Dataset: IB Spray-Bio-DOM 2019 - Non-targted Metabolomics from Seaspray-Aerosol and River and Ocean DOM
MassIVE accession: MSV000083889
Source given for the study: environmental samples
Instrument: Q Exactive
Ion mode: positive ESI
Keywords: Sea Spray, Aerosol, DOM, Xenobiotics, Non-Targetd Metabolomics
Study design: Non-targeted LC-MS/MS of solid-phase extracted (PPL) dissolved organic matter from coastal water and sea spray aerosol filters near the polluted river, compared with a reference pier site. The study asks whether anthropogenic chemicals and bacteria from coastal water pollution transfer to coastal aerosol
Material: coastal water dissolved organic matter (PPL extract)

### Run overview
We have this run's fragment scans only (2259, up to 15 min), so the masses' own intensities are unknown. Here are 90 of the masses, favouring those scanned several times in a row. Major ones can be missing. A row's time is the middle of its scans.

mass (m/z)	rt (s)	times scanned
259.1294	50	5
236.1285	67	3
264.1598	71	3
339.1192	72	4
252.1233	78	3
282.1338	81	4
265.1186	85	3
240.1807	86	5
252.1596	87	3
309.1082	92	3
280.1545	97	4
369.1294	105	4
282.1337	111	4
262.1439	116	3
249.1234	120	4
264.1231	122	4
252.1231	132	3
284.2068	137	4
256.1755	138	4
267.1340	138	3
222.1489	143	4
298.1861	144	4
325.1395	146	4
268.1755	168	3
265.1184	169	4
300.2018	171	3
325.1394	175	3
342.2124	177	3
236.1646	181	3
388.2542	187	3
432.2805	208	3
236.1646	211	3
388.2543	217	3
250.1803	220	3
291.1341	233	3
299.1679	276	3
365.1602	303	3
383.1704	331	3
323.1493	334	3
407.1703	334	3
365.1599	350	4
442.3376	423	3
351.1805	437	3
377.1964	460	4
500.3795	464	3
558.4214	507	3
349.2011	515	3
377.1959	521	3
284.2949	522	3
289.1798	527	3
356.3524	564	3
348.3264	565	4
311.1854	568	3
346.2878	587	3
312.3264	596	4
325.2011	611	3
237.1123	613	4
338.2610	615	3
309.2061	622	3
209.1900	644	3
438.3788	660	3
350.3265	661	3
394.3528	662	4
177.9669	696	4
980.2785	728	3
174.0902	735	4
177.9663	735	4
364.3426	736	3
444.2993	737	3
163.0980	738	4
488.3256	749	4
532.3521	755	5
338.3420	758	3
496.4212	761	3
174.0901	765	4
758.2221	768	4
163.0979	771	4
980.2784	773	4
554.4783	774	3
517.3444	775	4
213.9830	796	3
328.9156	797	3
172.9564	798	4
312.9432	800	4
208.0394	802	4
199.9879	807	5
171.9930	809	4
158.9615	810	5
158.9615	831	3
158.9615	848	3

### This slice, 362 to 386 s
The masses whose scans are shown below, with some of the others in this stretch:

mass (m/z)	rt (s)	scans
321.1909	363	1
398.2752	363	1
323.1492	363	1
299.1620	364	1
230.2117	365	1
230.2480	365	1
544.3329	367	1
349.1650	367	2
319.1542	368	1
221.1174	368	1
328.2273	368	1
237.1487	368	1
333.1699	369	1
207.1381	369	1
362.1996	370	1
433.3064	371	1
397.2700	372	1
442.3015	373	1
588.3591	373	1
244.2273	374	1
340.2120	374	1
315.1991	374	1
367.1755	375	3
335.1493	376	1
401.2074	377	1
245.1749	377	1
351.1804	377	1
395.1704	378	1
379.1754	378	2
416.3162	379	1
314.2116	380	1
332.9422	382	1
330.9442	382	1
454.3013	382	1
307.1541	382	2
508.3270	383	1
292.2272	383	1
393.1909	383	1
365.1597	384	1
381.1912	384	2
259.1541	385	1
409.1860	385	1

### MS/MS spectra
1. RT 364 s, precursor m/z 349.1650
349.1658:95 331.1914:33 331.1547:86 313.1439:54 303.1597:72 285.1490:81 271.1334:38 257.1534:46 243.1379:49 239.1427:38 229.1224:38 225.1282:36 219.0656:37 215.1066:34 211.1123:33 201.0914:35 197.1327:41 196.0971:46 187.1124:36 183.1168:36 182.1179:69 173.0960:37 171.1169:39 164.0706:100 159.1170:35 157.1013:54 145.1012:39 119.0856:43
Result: Likely formula C19H24O6 ([M+H]+, ion C19H25O6+). Estimated probability 0.86.
Peak formulas, by exact mass:
  119.0856 C9H11+
  145.1012 C11H13+
  157.1013 C12H13+
  159.1170 C12H15+
  171.1169 C13H15+
  173.0960 C12H13O+
  183.1168 C14H15+
  187.1124 C13H15O+
  197.1327 C15H17+
  201.0914 C13H13O2+
  211.1123 C15H15O+
  215.1066 C14H15O2+
  219.0656 C12H11O4+
  225.1282 C16H17O+
  229.1224 C15H17O2+
  239.1427 C17H19O+
  243.1379 C16H19O2+
  257.1534 C17H21O2+
  271.1334 C17H19O3+
  285.1490 C18H21O3+
  303.1597 C18H23O4+
  313.1439 C19H21O4+
  331.1547 C19H23O5+
  349.1658 C19H25O6+ precursor

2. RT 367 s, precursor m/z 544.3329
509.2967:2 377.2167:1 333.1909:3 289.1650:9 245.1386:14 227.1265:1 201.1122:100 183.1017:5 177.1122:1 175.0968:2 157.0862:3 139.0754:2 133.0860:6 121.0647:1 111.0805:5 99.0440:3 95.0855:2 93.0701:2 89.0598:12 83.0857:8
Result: Tentatively O=C(CCCCCCC(=O)OCCOCCOCCOCCO)OCCOCCOCCOCCO (C24H46O12, [M+NH4]+). Estimated probability 0.62. Class: Fatty Acyls.
Peak formulas, by exact mass:
  83.0857 C6H11+
  89.0598 C4H9O2+
  111.0805 C7H11O+
  133.0860 C6H13O3+
  183.1017 C10H15O3+
  201.1122 C10H17O4+
  245.1386 C12H21O5+
  289.1650 C14H25O6+
Candidates for C24H46O12 [M+NH4]+, with the chance of each:
  O=C(CCCCCCC(=O)OCCOCCOCCOCCO)OCCOCCOCCOCCO: 0.62
  none of these: 0.38

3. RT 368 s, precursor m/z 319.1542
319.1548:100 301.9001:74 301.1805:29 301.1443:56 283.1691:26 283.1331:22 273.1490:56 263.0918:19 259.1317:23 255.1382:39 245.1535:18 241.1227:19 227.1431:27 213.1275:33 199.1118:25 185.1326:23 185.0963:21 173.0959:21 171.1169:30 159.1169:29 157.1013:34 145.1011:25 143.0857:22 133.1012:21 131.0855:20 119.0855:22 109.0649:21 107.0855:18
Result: The ion is C18H23O5+. Estimated probability 1.00.
Peak formulas, by exact mass:
  107.0855 C8H11+
  109.0649 C7H9O+
  119.0855 C9H11+
  131.0855 C10H11+
  133.1012 C10H13+
  143.0857 C11H11+
  145.1011 C11H13+
  157.1013 C12H13+
  159.1169 C12H15+
  171.1169 C13H15+
  173.0959 C12H13O+
  185.0963 C13H13O+
  185.1326 C14H17+
  199.1118 C14H15O+
  213.1275 C15H17O+
  227.1431 C16H19O+
  241.1227 C16H17O2+
  245.1535 C16H21O2+
  255.1382 C17H19O2+
  263.0918 C14H15O5+
  273.1490 C17H21O3+
  283.1331 C18H19O3+
  301.1443 C18H21O4+
  319.1548 C18H23O5+ precursor

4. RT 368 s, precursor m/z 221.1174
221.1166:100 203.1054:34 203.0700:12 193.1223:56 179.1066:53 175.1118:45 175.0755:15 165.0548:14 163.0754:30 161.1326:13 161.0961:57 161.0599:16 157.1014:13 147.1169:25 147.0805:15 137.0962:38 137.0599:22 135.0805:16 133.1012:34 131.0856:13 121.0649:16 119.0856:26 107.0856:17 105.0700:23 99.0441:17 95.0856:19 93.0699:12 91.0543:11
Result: The ion is C13H17O3+. Estimated probability 1.00.
Peak formulas, by exact mass:
  91.0543 C7H7+
  93.0699 C7H9+
  95.0856 C7H11+
  99.0441 C5H7O2+
  105.0700 C8H9+
  107.0856 C8H11+
  119.0856 C9H11+
  121.0649 C8H9O+
  131.0856 C10H11+
  133.1012 C10H13+
  135.0805 C9H11O+
  137.0599 C8H9O2+
  137.0962 C9H13O+
  147.0805 C10H11O+
  147.1169 C11H15+
  157.1014 C12H13+
  161.0599 C10H9O2+
  161.0961 C11H13O+
  163.0754 C10H11O2+
  165.0548 C9H9O3+
  175.0755 C11H11O2+
  175.1118 C12H15O+
  179.1066 C11H15O2+
  193.1223 C12H17O2+
  221.1166 C13H17O3+ precursor

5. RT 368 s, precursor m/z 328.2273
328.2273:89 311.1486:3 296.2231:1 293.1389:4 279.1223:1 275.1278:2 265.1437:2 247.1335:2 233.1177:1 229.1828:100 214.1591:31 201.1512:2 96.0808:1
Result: Best ion formula, uncertain: C21H30NO2+. Estimated probability 0.80.
Peak formulas, by exact mass:
  214.1591 C15H20N+
  229.1828 C16H23N+•
  328.2273 C21H30NO2+ precursor

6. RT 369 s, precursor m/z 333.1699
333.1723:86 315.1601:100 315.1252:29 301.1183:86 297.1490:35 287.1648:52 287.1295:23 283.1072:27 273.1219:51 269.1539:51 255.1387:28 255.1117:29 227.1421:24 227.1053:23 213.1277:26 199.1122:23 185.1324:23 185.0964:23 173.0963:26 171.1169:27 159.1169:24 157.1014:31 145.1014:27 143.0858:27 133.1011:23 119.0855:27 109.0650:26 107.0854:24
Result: Mass differences fit H2O to 315.1601, 2 H2O to 297.1490, CH2O2 to 287.1648, CH2O2 + H2O to 269.1539. Fragments with one fitting formula: 171.1169 C13H15+, 159.1169 C12H15+, 157.1014 C12H13+, 145.1014 C11H13+, 143.0858 C11H11+, 133.1011 C10H13+, 119.0855 C9H11+, 109.0650 C7H9O+, 107.0854 C8H11+. No confident formula. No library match.

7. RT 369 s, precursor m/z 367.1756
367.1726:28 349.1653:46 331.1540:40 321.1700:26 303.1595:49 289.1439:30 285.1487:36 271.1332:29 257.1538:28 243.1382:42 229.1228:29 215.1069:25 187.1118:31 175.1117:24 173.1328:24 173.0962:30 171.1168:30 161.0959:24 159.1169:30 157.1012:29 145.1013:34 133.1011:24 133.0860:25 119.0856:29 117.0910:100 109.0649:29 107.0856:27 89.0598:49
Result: Likely formula C19H26O7 ([M+H]+, ion C19H27O7+). Estimated probability 0.92.
Peak formulas, by exact mass:
  89.0598 C4H9O2+
  107.0856 C8H11+
  109.0649 C7H9O+
  117.0910 C6H13O2+
  119.0856 C9H11+
  133.0860 C6H13O3+
  133.1011 C10H13+
  145.1013 C11H13+
  157.1012 C12H13+
  159.1169 C12H15+
  161.0959 C11H13O+
  171.1168 C13H15+
  173.0962 C12H13O+
  173.1328 C13H17+
  175.1117 C12H15O+
  187.1118 C13H15O+
  215.1069 C14H15O2+
  229.1228 C15H17O2+
  243.1382 C16H19O2+
  257.1538 C17H21O2+
  271.1332 C17H19O3+
  285.1487 C18H21O3+
  289.1439 C17H21O4+
  303.1595 C18H23O4+
  321.1700 C18H25O5+
  331.1540 C19H23O5+
  349.1653 C19H25O6+
  367.1726 C19H27O7+ precursor

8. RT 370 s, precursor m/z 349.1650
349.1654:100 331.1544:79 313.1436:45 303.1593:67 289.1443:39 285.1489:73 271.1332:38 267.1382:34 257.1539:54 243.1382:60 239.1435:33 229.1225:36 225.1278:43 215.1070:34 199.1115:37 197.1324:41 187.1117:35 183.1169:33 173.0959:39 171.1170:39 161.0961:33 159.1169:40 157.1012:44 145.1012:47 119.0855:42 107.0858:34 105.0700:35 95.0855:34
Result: The ion is C19H25O6+. Estimated probability 1.00.
Peak formulas, by exact mass:
  95.0855 C7H11+
  105.0700 C8H9+
  107.0858 C8H11+
  119.0855 C9H11+
  145.1012 C11H13+
  157.1012 C12H13+
  159.1169 C12H15+
  161.0961 C11H13O+
  171.1170 C13H15+
  173.0959 C12H13O+
  183.1169 C14H15+
  187.1117 C13H15O+
  197.1324 C15H17+
  199.1115 C14H15O+
  215.1070 C14H15O2+
  225.1278 C16H17O+
  229.1225 C15H17O2+
  239.1435 C17H19O+
  243.1382 C16H19O2+
  257.1539 C17H21O2+
  267.1382 C18H19O2+
  271.1332 C17H19O3+
  285.1489 C18H21O3+
  289.1443 C17H21O4+
  303.1593 C18H23O4+
  313.1436 C19H21O4+
  331.1544 C19H23O5+
  349.1654 C19H25O6+ precursor

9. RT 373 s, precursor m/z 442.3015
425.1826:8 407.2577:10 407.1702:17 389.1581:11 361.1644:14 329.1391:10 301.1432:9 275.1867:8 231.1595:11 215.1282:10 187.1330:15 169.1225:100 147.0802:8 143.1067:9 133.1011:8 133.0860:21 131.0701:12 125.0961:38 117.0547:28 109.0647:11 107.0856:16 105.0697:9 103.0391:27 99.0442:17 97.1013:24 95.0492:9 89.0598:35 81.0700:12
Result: Likely formula C20H40O9 ([M+NH4]+, ion C20H44NO9+). A better scan would help confirm this. Estimated probability 0.91.
Peak formulas, by exact mass:
  81.0700 C6H9+
  89.0598 C4H9O2+
  95.0492 C6H7O+
  97.1013 C7H13+
  99.0442 C5H7O2+
  103.0391 C4H7O3+
  105.0697 C8H9+
  107.0856 C8H11+
  109.0647 C7H9O+
  117.0547 C5H9O3+
  125.0961 C8H13O+
  131.0701 C6H11O3+
  133.0860 C6H13O3+
  133.1011 C10H13+
  143.1067 C8H15O2+
  147.0802 C10H11O+
  169.1225 C10H17O2+
  187.1330 C10H19O3+
  215.1282 C11H19O4+
  231.1595 C12H23O4+

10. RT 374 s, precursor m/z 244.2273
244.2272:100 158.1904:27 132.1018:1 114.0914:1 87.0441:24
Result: [M]+ of C14H30NO2, probably 3-carboxypropyl-dimethyl-octylazanium, CCCCCCCC[N+](C)(C)CCCC(=O)O. Estimated probability 0.78.
Peak formulas, by exact mass:
  87.0441 C4H7O2+ from *CCCC(=O)O
  158.1904 C10H24N+
  244.2272 C14H30NO2+ precursor
Candidates for C14H30NO2 [M]+, with the chance of each:
  3-carboxypropyl-dimethyl-octylazanium, CCCCCCCC[N+](C)(C)CCCC(=O)O: 0.78
  none of these: 0.22

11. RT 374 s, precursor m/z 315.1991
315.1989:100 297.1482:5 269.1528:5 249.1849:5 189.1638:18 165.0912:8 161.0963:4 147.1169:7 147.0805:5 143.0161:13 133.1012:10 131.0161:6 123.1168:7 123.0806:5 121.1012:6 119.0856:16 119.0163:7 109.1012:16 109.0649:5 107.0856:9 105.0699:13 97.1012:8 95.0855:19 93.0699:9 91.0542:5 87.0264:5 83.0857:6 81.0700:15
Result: Fragments with one fitting formula: 123.1168 C9H15+, 123.0806 C8H11O+, 121.1012 C9H13+, 109.1012 C8H13+, 109.0649 C7H9O+, 107.0856 C8H11+, 105.0699 C8H9+, 97.1012 C7H13+, 95.0855 C7H11+, 93.0699 C7H9+, 91.0542 C7H7+, 83.0857 C6H11+, 81.0700 C6H9+. Formula candidates: C17H31O3S+ 0.43. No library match.

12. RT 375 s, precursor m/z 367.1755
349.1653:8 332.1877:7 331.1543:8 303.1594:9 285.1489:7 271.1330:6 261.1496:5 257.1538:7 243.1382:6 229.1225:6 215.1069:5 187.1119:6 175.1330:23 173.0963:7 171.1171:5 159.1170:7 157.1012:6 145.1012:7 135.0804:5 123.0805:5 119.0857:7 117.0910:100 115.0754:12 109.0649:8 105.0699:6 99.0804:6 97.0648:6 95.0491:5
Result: Likely formula C19H26O7 ([M+H]+, ion C19H27O7+). Estimated probability 1.00.
Peak formulas, by exact mass:
  95.0491 C6H7O+
  97.0648 C6H9O+
  99.0804 C6H11O+
  105.0699 C8H9+
  109.0649 C7H9O+
  115.0754 C6H11O2+
  117.0910 C6H13O2+
  119.0857 C9H11+
  123.0805 C8H11O+
  135.0804 C9H11O+
  145.1012 C11H13+
  157.1012 C12H13+
  159.1170 C12H15+
  171.1171 C13H15+
  173.0963 C12H13O+
  175.1330 C9H19O3+
  187.1119 C13H15O+
  215.1069 C14H15O2+
  229.1225 C15H17O2+
  243.1382 C16H19O2+
  257.1538 C17H21O2+
  261.1496 C16H21O3+
  271.1330 C17H19O3+
  285.1489 C18H21O3+
  303.1594 C18H23O4+
  331.1543 C19H23O5+
  349.1653 C19H25O6+
Candidates for C19H26O7 [M+H]+, with the chance of each:
  Diacetoxyscirpenol, CC(=O)OCC12CCC(C)=CC1OC1C(O)C(OC(C)=O)C2(C)C12CO2: 0.12
  Longilactone, CC1=CC(=O)C(O)C2(C)C1C(O)C1OC(=O)C3C(C)C(O)C(O)C2C13C: 0.05
  none of these: 0.83

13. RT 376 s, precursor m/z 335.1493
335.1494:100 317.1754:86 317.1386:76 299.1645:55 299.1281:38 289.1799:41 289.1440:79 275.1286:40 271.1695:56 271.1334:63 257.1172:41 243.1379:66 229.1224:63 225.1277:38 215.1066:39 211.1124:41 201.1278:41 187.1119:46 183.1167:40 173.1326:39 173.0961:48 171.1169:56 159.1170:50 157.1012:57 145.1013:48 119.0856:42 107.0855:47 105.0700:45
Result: Likely formula C18H22O6 ([M+H]+, ion C18H23O6+). Estimated probability 0.74.
Peak formulas, by exact mass:
  105.0700 C8H9+
  107.0855 C8H11+
  119.0856 C9H11+
  145.1013 C11H13+
  157.1012 C12H13+
  159.1170 C12H15+
  171.1169 C13H15+
  173.0961 C12H13O+
  173.1326 C13H17+
  183.1167 C14H15+
  187.1119 C13H15O+
  201.1278 C14H17O+
  211.1124 C15H15O+
  215.1066 C14H15O2+
  225.1277 C16H17O+
  229.1224 C15H17O2+
  243.1379 C16H19O2+
  257.1172 C16H17O3+
  271.1334 C17H19O3+
  275.1286 C16H19O4+
  289.1440 C17H21O4+
  299.1281 C18H19O4+
  317.1386 C18H21O5+
  335.1494 C18H23O6+ precursor

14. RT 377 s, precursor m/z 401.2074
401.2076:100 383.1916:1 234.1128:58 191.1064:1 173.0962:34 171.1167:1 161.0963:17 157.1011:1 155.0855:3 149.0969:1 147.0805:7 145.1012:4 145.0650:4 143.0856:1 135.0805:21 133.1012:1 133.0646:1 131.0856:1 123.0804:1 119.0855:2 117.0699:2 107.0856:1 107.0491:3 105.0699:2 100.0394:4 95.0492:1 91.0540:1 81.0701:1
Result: Likely formula C22H28N2O5 ([M+H]+, ion C22H29N2O5+). Estimated probability 0.86.
Peak formulas, by exact mass:
  100.0394 C4H6NO2+
  107.0491 C7H7O+
  135.0805 C9H11O+
  145.0650 C10H9O+
  145.1012 C11H13+
  147.0805 C10H11O+
  155.0855 C12H11+
  161.0963 C11H13O+
  173.0962 C12H13O+
  234.1128 C13H16NO3+
  401.2076 C22H29N2O5+ precursor
Candidates for C22H28N2O5 [M+H]+, with the chance of each:
  CC(Cc1ccc(OCC2CNC(=O)O2)cc1)NCC(O)COc1ccccc1 (in silico): 0.20
  none of these: 0.80

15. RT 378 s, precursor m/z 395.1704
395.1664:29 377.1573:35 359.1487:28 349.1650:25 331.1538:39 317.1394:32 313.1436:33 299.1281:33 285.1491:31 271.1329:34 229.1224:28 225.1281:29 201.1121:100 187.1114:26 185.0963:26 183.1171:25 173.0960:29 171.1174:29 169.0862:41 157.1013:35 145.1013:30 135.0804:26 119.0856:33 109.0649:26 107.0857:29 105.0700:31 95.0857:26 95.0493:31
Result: Likely formula C20H26O8 ([M+H]+, ion C20H27O8+). Estimated probability 0.83.
Peak formulas, by exact mass:
  95.0493 C6H7O+
  95.0857 C7H11+
  105.0700 C8H9+
  107.0857 C8H11+
  109.0649 C7H9O+
  119.0856 C9H11+
  135.0804 C9H11O+
  145.1013 C11H13+
  157.1013 C12H13+
  169.0862 C9H13O3+
  171.1174 C13H15+
  173.0960 C12H13O+
  183.1171 C14H15+
  185.0963 C13H13O+
  187.1114 C13H15O+
  201.1121 C10H17O4+
  225.1281 C16H17O+
  229.1224 C15H17O2+
  271.1329 C17H19O3+
  285.1491 C18H21O3+
  299.1281 C18H19O4+
  313.1436 C19H21O4+
  317.1394 C18H21O5+
  331.1538 C19H23O5+
  349.1650 C19H25O6+
  359.1487 C20H23O6+
  395.1664 C20H27O8+ precursor
Candidates for C20H26O8 [M+H]+, with the chance of each:
  Glaucarubolone, CC1=CC(=O)C(O)C2(C)C1CC1OC(=O)C(O)C3C(C)C(O)C4(O)OCC13C42: 0.08
  C=C1CC2OC(=O)C(C)C2C(CC(=O)O)(C(=O)OC)C1CCC(C)=CC(=O)O: 0.05
  none of these: 0.87

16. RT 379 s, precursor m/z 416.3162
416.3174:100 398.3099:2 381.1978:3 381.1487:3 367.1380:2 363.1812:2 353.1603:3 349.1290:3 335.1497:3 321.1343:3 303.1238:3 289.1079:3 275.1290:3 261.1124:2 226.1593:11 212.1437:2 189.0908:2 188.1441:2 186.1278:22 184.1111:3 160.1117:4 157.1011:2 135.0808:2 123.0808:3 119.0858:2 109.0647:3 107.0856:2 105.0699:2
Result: The ion is C26H42NO3+. Estimated probability 0.91.
Peak formulas, by exact mass:
  105.0699 C8H9+
  107.0856 C8H11+
  109.0647 C7H9O+
  119.0858 C9H11+
  123.0808 C8H11O+
  135.0808 C9H11O+
  157.1011 C12H13+
  160.1117 C11H14N+
  186.1278 C13H16N+
  188.1441 C13H18N+
  189.0908 C12H13O2+
  212.1437 C15H18N+
  226.1593 C16H20N+
  416.3174 C26H42NO3+ precursor

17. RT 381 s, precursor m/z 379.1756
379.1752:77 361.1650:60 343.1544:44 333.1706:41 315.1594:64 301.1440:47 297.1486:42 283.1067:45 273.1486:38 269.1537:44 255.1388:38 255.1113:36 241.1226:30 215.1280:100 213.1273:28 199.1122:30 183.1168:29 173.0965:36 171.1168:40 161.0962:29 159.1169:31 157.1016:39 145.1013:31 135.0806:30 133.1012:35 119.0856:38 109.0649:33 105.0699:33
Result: Likely formula C20H26O7 ([M+H]+, ion C20H27O7+). Estimated probability 0.94.
Peak formulas, by exact mass:
  105.0699 C8H9+
  109.0649 C7H9O+
  119.0856 C9H11+
  133.1012 C10H13+
  135.0806 C9H11O+
  145.1013 C11H13+
  157.1016 C12H13+
  159.1169 C12H15+
  161.0962 C11H13O+
  171.1168 C13H15+
  173.0965 C12H13O+
  183.1168 C14H15+
  199.1122 C14H15O+
  213.1273 C15H17O+
  215.1280 C11H19O4+
  241.1226 C16H17O2+
  255.1388 C17H19O2+
  269.1537 C18H21O2+
  273.1486 C17H21O3+
  297.1486 C19H21O3+
  301.1440 C18H21O4+
  315.1594 C19H23O4+
  333.1706 C19H25O5+
  343.1544 C20H23O5+
  361.1650 C20H25O6+
  379.1752 C20H27O7+ precursor

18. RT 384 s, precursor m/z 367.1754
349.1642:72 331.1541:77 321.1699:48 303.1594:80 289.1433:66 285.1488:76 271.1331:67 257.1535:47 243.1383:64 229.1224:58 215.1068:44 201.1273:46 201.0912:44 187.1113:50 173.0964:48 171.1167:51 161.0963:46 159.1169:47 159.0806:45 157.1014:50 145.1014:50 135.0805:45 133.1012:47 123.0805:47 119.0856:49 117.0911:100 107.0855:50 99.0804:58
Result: The ion is C19H27O7+. Estimated probability 1.00.
Peak formulas, by exact mass:
  99.0804 C6H11O+
  107.0855 C8H11+
  117.0911 C6H13O2+
  119.0856 C9H11+
  123.0805 C8H11O+
  133.1012 C10H13+
  135.0805 C9H11O+
  145.1014 C11H13+
  157.1014 C12H13+
  159.0806 C11H11O+
  159.1169 C12H15+
  161.0963 C11H13O+
  171.1167 C13H15+
  173.0964 C12H13O+
  187.1113 C13H15O+
  201.0912 C13H13O2+
  201.1273 C14H17O+
  215.1068 C14H15O2+
  229.1224 C15H17O2+
  243.1383 C16H19O2+
  257.1535 C17H21O2+
  271.1331 C17H19O3+
  285.1488 C18H21O3+
  289.1433 C17H21O4+
  303.1594 C18H23O4+
  321.1699 C18H25O5+
  331.1541 C19H23O5+
  349.1642 C19H25O6+

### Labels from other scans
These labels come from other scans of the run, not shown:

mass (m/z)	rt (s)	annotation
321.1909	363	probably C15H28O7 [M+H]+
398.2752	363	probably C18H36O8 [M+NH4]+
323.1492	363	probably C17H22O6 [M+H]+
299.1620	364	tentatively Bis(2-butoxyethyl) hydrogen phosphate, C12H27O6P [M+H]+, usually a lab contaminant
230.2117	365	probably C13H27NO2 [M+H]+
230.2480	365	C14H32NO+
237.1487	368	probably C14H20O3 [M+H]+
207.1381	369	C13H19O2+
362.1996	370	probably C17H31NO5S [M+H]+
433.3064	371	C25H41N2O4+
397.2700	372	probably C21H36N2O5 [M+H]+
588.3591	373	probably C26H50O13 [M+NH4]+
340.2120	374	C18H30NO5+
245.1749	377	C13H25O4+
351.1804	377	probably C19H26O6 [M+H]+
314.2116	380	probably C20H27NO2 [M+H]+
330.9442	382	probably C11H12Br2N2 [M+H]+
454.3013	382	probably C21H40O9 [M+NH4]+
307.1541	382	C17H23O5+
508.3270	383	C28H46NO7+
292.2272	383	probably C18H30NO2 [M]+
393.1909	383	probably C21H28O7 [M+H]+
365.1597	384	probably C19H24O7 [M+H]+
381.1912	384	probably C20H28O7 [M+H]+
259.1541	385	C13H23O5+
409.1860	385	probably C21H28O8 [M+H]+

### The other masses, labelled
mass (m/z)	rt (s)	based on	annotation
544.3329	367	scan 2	tentatively O=C(CCCCCCC(=O)OCCOCCOCCOCCO)OCCOCCOCCOCCO, C24H46O12 [M+NH4]+, usually a lab contaminant
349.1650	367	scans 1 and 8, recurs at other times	probably C19H24O6 [M+H]+ (perhaps background, or a peak's tail)
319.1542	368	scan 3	C18H23O5+
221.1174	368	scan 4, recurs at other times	C13H17O3+ (perhaps background, or a peak's tail)
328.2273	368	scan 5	tentatively C21H30NO2+
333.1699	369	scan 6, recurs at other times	unassigned (perhaps background, or a peak's tail)
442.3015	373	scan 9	probably C20H40O9 [M+NH4]+
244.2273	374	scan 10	likely 3-carboxypropyl-dimethyl-octylazanium, C14H30NO2 [M]+, usually a lab contaminant
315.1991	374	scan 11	unassigned
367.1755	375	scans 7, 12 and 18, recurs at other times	probably C19H26O7 [M+H]+ (perhaps background, or a peak's tail)
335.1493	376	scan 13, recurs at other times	probably C18H22O6 [M+H]+ (perhaps background, or a peak's tail)
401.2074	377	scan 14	probably C22H28N2O5 [M+H]+
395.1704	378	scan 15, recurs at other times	probably C20H26O8 [M+H]+ (perhaps background, or a peak's tail)
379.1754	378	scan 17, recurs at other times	probably C20H26O7 [M+H]+ (perhaps background, or a peak's tail)
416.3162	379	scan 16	C26H42NO3+
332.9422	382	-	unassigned